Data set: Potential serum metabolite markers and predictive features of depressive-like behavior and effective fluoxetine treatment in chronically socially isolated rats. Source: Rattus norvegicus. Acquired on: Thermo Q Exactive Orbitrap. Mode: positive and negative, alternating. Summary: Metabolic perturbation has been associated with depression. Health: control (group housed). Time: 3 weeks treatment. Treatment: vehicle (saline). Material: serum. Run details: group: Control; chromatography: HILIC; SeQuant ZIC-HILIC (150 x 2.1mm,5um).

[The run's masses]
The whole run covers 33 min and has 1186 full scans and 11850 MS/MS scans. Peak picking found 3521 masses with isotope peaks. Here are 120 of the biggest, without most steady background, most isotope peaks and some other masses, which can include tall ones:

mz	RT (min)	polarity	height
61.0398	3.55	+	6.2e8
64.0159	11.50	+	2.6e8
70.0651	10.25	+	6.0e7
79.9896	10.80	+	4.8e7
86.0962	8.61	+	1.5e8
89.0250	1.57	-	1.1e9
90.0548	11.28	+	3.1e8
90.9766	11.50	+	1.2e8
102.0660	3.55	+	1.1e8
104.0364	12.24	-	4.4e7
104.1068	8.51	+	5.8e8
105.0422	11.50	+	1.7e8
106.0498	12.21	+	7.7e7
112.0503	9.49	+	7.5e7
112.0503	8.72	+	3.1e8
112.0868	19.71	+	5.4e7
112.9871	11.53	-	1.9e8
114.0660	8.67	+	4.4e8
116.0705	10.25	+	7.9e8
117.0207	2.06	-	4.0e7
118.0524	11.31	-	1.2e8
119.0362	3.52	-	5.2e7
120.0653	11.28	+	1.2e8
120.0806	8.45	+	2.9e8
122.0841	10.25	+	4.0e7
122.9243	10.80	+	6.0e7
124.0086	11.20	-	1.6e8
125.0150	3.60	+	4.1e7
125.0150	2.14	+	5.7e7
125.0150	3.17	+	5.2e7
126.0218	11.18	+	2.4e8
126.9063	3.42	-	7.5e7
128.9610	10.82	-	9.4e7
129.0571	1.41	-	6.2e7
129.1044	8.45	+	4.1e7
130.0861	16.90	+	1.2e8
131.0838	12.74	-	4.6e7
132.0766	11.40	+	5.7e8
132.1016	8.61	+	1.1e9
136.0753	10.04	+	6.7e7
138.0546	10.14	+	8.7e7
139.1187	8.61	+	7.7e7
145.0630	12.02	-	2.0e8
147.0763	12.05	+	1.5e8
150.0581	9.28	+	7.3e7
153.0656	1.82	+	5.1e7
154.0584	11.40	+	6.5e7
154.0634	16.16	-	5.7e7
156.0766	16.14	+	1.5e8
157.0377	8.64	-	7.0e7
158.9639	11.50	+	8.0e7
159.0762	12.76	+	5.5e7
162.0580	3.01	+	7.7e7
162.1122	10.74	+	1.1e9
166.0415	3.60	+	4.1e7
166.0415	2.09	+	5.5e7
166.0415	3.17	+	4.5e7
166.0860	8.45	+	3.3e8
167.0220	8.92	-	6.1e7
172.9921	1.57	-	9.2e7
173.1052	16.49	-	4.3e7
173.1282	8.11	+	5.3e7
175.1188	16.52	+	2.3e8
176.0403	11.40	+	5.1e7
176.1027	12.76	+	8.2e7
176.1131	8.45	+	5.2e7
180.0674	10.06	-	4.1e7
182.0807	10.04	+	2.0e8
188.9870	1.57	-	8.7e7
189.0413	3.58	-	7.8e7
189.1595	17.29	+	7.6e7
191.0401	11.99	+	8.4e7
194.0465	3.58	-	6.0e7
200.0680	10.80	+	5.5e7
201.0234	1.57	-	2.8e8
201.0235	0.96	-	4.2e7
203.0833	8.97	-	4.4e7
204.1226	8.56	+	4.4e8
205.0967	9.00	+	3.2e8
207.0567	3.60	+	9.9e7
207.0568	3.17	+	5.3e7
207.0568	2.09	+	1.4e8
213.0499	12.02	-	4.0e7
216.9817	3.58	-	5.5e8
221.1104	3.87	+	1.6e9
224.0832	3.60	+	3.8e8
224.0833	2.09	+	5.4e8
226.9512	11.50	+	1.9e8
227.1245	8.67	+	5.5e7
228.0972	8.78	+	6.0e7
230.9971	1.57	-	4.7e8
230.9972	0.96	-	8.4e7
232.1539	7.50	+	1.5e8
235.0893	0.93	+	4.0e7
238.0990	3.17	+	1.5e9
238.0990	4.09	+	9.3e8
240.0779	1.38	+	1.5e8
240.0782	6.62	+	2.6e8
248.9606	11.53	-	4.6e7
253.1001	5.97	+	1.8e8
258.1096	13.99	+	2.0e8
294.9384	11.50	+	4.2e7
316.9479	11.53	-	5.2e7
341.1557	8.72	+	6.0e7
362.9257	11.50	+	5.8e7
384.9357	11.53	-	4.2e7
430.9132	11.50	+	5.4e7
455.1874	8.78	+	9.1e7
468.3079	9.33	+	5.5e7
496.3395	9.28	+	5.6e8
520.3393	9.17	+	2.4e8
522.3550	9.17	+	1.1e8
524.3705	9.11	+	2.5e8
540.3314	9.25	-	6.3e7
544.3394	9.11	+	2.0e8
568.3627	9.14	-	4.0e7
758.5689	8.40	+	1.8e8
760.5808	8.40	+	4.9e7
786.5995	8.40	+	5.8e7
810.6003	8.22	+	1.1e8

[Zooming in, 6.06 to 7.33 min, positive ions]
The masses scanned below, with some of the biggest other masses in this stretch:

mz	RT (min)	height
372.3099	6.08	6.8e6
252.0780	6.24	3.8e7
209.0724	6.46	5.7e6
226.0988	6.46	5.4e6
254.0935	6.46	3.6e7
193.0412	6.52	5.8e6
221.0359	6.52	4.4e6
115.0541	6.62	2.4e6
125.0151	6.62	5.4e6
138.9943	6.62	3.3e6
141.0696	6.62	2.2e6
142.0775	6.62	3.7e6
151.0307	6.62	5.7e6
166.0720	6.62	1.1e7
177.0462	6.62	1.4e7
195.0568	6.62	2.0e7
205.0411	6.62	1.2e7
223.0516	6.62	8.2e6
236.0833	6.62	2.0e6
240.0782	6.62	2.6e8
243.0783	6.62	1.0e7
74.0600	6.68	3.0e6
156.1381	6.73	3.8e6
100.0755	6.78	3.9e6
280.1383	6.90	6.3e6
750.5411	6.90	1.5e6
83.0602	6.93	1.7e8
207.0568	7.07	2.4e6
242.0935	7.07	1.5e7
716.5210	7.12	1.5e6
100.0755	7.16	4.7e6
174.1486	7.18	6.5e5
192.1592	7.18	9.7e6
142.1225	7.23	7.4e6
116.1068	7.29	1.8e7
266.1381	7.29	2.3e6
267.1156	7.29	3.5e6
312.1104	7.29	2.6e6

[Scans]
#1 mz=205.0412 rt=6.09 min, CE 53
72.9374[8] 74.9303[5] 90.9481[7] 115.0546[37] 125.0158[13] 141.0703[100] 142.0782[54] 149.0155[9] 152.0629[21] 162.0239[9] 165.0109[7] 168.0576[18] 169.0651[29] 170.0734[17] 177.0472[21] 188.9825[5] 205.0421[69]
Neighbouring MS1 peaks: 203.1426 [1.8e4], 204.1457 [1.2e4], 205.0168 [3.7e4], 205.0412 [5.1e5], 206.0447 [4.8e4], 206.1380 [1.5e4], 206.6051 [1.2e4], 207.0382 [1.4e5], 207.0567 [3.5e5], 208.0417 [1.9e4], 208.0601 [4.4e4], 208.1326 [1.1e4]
Composition C12H10ClO+; not identified further. (p = 0.99).
Assigned peaks:
  115.0546: C9H7+
  125.0158: C7H6Cl+
  141.0703: C11H9+
  142.0782: C11H10+•
  149.0155: C9H6Cl+
  152.0629: C12H8+•
  165.0109: C9H6ClO+
  169.0651: C12H9O+
  170.0734: C12H10O+•
  177.0472: C11H10Cl+
  205.0421: C12H10ClO+ precursor

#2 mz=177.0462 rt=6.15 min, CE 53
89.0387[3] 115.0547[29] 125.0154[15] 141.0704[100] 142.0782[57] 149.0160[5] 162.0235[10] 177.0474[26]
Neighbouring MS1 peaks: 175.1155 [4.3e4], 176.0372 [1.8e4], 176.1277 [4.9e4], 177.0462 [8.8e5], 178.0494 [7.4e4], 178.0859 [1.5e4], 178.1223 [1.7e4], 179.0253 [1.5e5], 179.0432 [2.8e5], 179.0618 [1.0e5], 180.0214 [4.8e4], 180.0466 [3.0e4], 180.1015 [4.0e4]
Composition C11H10Cl+; not identified further. (p = 0.99).
Assigned peaks:
  115.0547: C9H7+
  125.0154: C7H6Cl+
  141.0704: C11H9+
  142.0782: C11H10+•
  149.0160: C9H6Cl+
  162.0235: C10H7Cl+•
  177.0474: C11H10Cl+ precursor

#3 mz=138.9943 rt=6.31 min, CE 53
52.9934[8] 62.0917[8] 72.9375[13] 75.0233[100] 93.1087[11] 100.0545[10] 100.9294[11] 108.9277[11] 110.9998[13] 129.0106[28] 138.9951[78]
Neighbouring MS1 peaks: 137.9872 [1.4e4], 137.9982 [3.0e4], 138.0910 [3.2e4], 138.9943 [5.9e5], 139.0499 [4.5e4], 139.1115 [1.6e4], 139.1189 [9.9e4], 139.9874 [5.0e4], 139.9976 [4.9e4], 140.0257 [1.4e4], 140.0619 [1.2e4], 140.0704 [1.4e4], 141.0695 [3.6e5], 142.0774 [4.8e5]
Composition C7H4ClO+; not identified further. Possibly formed in the source. (p = 0.93).
Assigned peaks:
  110.9998: C6H4Cl+
  138.9951: C7H4ClO+ precursor

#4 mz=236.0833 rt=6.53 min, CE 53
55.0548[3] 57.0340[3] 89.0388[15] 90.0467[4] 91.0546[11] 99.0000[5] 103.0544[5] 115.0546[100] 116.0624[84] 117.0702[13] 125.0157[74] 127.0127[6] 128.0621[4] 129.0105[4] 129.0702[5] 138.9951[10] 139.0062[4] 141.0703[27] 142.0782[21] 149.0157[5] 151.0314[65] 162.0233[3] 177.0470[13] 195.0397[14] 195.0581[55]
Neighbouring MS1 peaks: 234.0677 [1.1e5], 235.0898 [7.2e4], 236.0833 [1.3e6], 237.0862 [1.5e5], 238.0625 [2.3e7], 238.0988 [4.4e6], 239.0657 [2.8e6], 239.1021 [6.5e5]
Composition C13H15ClNO+; not identified further. (p = 0.92).
Assigned peaks:
  89.0388: C7H5+
  91.0546: C7H7+
  99.0000: C5H4Cl+
  103.0544: C8H7+
  115.0546: C9H7+
  116.0624: C9H8+•
  117.0702: C9H9+
  125.0157: C7H6Cl+
  129.0702: C10H9+
  138.9951: C7H4ClO+
  141.0703: C11H9+
  142.0782: C11H10+•
  149.0157: C9H6Cl+
  151.0314: C9H8Cl+
  177.0470: C11H10Cl+
  195.0581: C11H12ClO+

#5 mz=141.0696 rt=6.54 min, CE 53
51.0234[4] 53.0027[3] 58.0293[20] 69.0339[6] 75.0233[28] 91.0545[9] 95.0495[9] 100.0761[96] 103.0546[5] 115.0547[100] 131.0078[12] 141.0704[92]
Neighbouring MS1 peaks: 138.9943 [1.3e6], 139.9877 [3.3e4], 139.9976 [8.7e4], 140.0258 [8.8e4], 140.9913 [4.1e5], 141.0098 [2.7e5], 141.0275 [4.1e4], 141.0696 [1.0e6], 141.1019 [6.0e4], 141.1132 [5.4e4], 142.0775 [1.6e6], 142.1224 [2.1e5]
This mass peaks at the same time as that of scan 1, whose fragments include this mass, so it may be a piece broken off in the ion source. Going by this scan only: Composition C11H9+; not identified further. Possibly formed in the source. (p = 0.97).
Assigned peaks:
  51.0234: C4H3+
  91.0545: C7H7+
  103.0546: C8H7+
  115.0547: C9H7+
  141.0704: C11H9+ precursor

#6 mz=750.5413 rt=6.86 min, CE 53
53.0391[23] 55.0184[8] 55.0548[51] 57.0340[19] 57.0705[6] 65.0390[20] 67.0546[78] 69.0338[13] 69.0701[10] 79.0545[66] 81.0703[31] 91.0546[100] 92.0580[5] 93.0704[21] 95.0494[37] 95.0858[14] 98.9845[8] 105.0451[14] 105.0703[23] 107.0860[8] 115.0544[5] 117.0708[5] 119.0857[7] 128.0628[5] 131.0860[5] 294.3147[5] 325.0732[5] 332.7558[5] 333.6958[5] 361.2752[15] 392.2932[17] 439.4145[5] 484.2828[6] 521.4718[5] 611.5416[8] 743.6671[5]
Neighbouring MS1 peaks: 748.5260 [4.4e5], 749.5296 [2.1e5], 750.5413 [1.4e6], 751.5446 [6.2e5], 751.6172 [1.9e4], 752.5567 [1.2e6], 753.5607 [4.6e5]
Ion formula probably C43H77NO7P+. (p = 0.57).
Assigned peaks:
  53.0391: C4H5+
  55.0184: C3H3O+
  55.0548: C4H7+
  57.0340: C3H5O+
  57.0705: C4H9+
  65.0390: C5H5+
  67.0546: C5H7+
  69.0338: C4H5O+
  69.0701: C5H9+
  79.0545: C6H7+
  81.0703: C6H9+
  91.0546: C7H7+
  93.0704: C7H9+
  95.0494: C6H7O+
  95.0858: C7H11+
  98.9845: H4O4P+
  105.0703: C8H9+
  107.0860: C8H11+
  115.0544: C9H7+
  117.0708: C9H9+
  119.0857: C9H11+
  131.0860: C10H11+
  361.2752: C23H37O3+
  392.2932: C20H43NO4P+
  484.2828: C25H43NO6P+
  611.5416: C41H71O3+

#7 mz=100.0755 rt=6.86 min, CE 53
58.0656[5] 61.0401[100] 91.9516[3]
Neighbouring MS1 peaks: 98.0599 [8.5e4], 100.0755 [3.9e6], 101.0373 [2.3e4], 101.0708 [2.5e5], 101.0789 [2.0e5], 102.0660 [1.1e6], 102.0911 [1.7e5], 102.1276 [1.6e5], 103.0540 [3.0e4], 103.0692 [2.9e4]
Ion formula probably C5H10NO+. A better scan would help confirm this. Some main peaks are unassigned, so the spectrum may be mixed.

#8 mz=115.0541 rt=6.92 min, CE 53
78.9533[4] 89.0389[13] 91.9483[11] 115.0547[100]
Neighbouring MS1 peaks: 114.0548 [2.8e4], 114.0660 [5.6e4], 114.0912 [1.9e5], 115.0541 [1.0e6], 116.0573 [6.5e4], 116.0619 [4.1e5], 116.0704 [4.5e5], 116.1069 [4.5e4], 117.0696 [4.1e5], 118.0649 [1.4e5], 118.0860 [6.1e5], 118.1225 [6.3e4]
This mass peaks at the same time as that of scan 1, which has this ion among its fragments, so it may be a piece formed before the scan. Going by this scan only: Ion formula probably C9H7+. A better scan would help confirm this.

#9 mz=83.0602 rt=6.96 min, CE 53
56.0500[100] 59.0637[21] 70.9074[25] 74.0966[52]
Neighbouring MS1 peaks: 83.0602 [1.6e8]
Likely formula C4H6N2 ([M+H]+, ion C4H7N2+). (p = 0.77).
Assigned peaks:
  56.0500: C3H6N+
Possible structures for C4H6N2 [M+H]+ (probability):
  Fomepizole, Cc1cn[nH]c1, p=0.41
  1-Methylimidazole, Cn1ccnc1, p=0.11
  4-methylimidazole, Cc1cnc[nH]1, p=0.06
  none of these, p=0.42

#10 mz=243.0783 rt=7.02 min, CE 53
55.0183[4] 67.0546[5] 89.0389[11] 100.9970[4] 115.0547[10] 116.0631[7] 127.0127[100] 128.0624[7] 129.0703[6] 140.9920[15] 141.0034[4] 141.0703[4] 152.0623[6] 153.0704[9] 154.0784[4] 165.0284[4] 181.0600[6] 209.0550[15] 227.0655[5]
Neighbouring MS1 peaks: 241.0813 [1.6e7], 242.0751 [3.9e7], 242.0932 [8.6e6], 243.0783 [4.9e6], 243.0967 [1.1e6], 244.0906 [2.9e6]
No formula scored well. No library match.

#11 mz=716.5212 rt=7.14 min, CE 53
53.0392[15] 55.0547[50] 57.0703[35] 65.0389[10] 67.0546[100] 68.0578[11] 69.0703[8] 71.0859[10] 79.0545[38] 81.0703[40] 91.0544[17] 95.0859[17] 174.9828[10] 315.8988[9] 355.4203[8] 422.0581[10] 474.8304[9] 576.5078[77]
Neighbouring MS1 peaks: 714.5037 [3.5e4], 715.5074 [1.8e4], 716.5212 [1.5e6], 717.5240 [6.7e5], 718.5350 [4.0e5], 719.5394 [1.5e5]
Ion formula probably C39H75NO8P+. (p = 0.80).
Assigned peaks:
  53.0392: C4H5+
  55.0547: C4H7+
  57.0703: C4H9+
  65.0389: C5H5+
  67.0546: C5H7+
  69.0703: C5H9+
  71.0859: C5H11+
  79.0545: C6H7+
  81.0703: C6H9+
  91.0544: C7H7+
  95.0859: C7H11+

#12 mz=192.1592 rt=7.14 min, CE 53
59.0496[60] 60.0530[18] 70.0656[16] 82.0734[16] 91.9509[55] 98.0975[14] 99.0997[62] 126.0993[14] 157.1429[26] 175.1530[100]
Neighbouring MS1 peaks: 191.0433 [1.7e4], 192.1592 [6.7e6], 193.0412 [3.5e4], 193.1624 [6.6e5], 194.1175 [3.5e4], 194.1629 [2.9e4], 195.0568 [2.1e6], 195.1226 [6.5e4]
Composition C9H22NO3+; not identified further. Some main peaks are unassigned, so the spectrum may be mixed.

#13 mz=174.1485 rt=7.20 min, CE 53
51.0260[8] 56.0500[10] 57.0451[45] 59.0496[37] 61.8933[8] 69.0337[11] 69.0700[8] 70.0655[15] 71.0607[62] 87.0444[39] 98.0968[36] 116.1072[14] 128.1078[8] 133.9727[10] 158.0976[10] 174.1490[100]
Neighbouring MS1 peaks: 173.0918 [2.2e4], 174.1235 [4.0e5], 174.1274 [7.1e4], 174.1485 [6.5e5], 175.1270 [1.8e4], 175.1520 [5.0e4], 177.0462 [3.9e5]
Composition C9H20NO2+; not identified further. (p = 0.92).
Assigned peaks:
  56.0500: C3H6N+
  59.0496: C3H7O+
  69.0337: C4H5O+
  69.0700: C5H9+
  70.0655: C4H8N+
  87.0444: C4H7O2+
  98.0968: C6H12N+
  116.1072: C6H14NO+
  128.1078: C7H14NO+
  174.1490: C9H20NO2+ precursor

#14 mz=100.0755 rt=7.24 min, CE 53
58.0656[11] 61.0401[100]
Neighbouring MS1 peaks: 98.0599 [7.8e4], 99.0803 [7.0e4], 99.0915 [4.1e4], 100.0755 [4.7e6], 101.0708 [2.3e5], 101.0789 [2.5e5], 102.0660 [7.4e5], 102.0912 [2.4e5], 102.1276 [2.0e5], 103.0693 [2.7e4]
Likely formula C5H9NO ([M+H]+, ion C5H10NO+). Some main peaks are unassigned, so the spectrum may be mixed.

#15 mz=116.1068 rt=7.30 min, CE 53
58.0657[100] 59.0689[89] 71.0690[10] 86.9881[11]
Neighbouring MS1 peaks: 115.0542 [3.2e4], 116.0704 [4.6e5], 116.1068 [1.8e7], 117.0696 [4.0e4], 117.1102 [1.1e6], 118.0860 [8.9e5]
Composition C6H14NO+; not identified further. Some main peaks are unassigned, so the spectrum may be mixed.

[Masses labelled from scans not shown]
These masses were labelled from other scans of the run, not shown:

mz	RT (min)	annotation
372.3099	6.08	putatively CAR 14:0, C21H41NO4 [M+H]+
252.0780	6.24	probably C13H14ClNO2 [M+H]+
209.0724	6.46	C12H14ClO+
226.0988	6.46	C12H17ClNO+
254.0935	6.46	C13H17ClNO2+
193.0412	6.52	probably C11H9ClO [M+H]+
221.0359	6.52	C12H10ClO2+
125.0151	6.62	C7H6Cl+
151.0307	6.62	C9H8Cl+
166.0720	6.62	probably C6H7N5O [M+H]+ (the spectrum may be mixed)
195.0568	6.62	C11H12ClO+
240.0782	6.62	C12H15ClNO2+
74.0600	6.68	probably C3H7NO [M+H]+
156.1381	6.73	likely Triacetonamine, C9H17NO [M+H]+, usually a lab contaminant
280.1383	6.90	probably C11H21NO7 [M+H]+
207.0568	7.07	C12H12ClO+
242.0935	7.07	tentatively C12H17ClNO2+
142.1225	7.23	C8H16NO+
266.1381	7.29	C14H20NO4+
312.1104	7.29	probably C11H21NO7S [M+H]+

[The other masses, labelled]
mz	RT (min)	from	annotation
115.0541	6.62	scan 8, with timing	C9H7+, probably an in-source fragment of the molecule that gives 236.0833 (C13H15ClNO+)
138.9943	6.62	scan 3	probably C7H4ClO+
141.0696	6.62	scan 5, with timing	C11H9+, probably an in-source fragment of the molecule that gives 236.0833 (C13H15ClNO+)
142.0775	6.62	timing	probably an in-source fragment of the molecule that gives 236.0833 (C13H15ClNO+)
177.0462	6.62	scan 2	C11H10Cl+
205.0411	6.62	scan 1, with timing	probably [M+H-H2O]+ of the molecule that gives 240.0782 (C12H11ClO2)
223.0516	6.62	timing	probably [M+H]+ of the molecule that gives 240.0782 (C12H11ClO2)
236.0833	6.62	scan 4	C13H15ClNO+
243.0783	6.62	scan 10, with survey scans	probably an isotope peak of 240.0782
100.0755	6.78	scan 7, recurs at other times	tentatively C5H10NO+ (the spectrum may be mixed) (perhaps background, or a peak's tail)
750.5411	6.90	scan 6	tentatively C43H77NO7P+
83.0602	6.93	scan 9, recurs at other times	probably C4H6N2 [M+H]+ (perhaps background, or a peak's tail)
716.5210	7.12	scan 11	tentatively C39H75NO8P+
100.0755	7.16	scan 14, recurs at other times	probably C5H9NO [M+H]+ (the spectrum may be mixed) (perhaps background, or a peak's tail)
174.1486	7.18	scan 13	C9H20NO2+
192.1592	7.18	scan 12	probably C9H22NO3+ (the spectrum may be mixed)
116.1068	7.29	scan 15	probably C6H14NO+ (the spectrum may be mixed)
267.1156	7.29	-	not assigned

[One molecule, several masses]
- At 6.62 min, 3 masses probably come from one molecule, C12H11ClO2: 240.0782 [M+NH4]+, 223.0516 [M+H]+ and 205.0411 [M+H-H2O]+.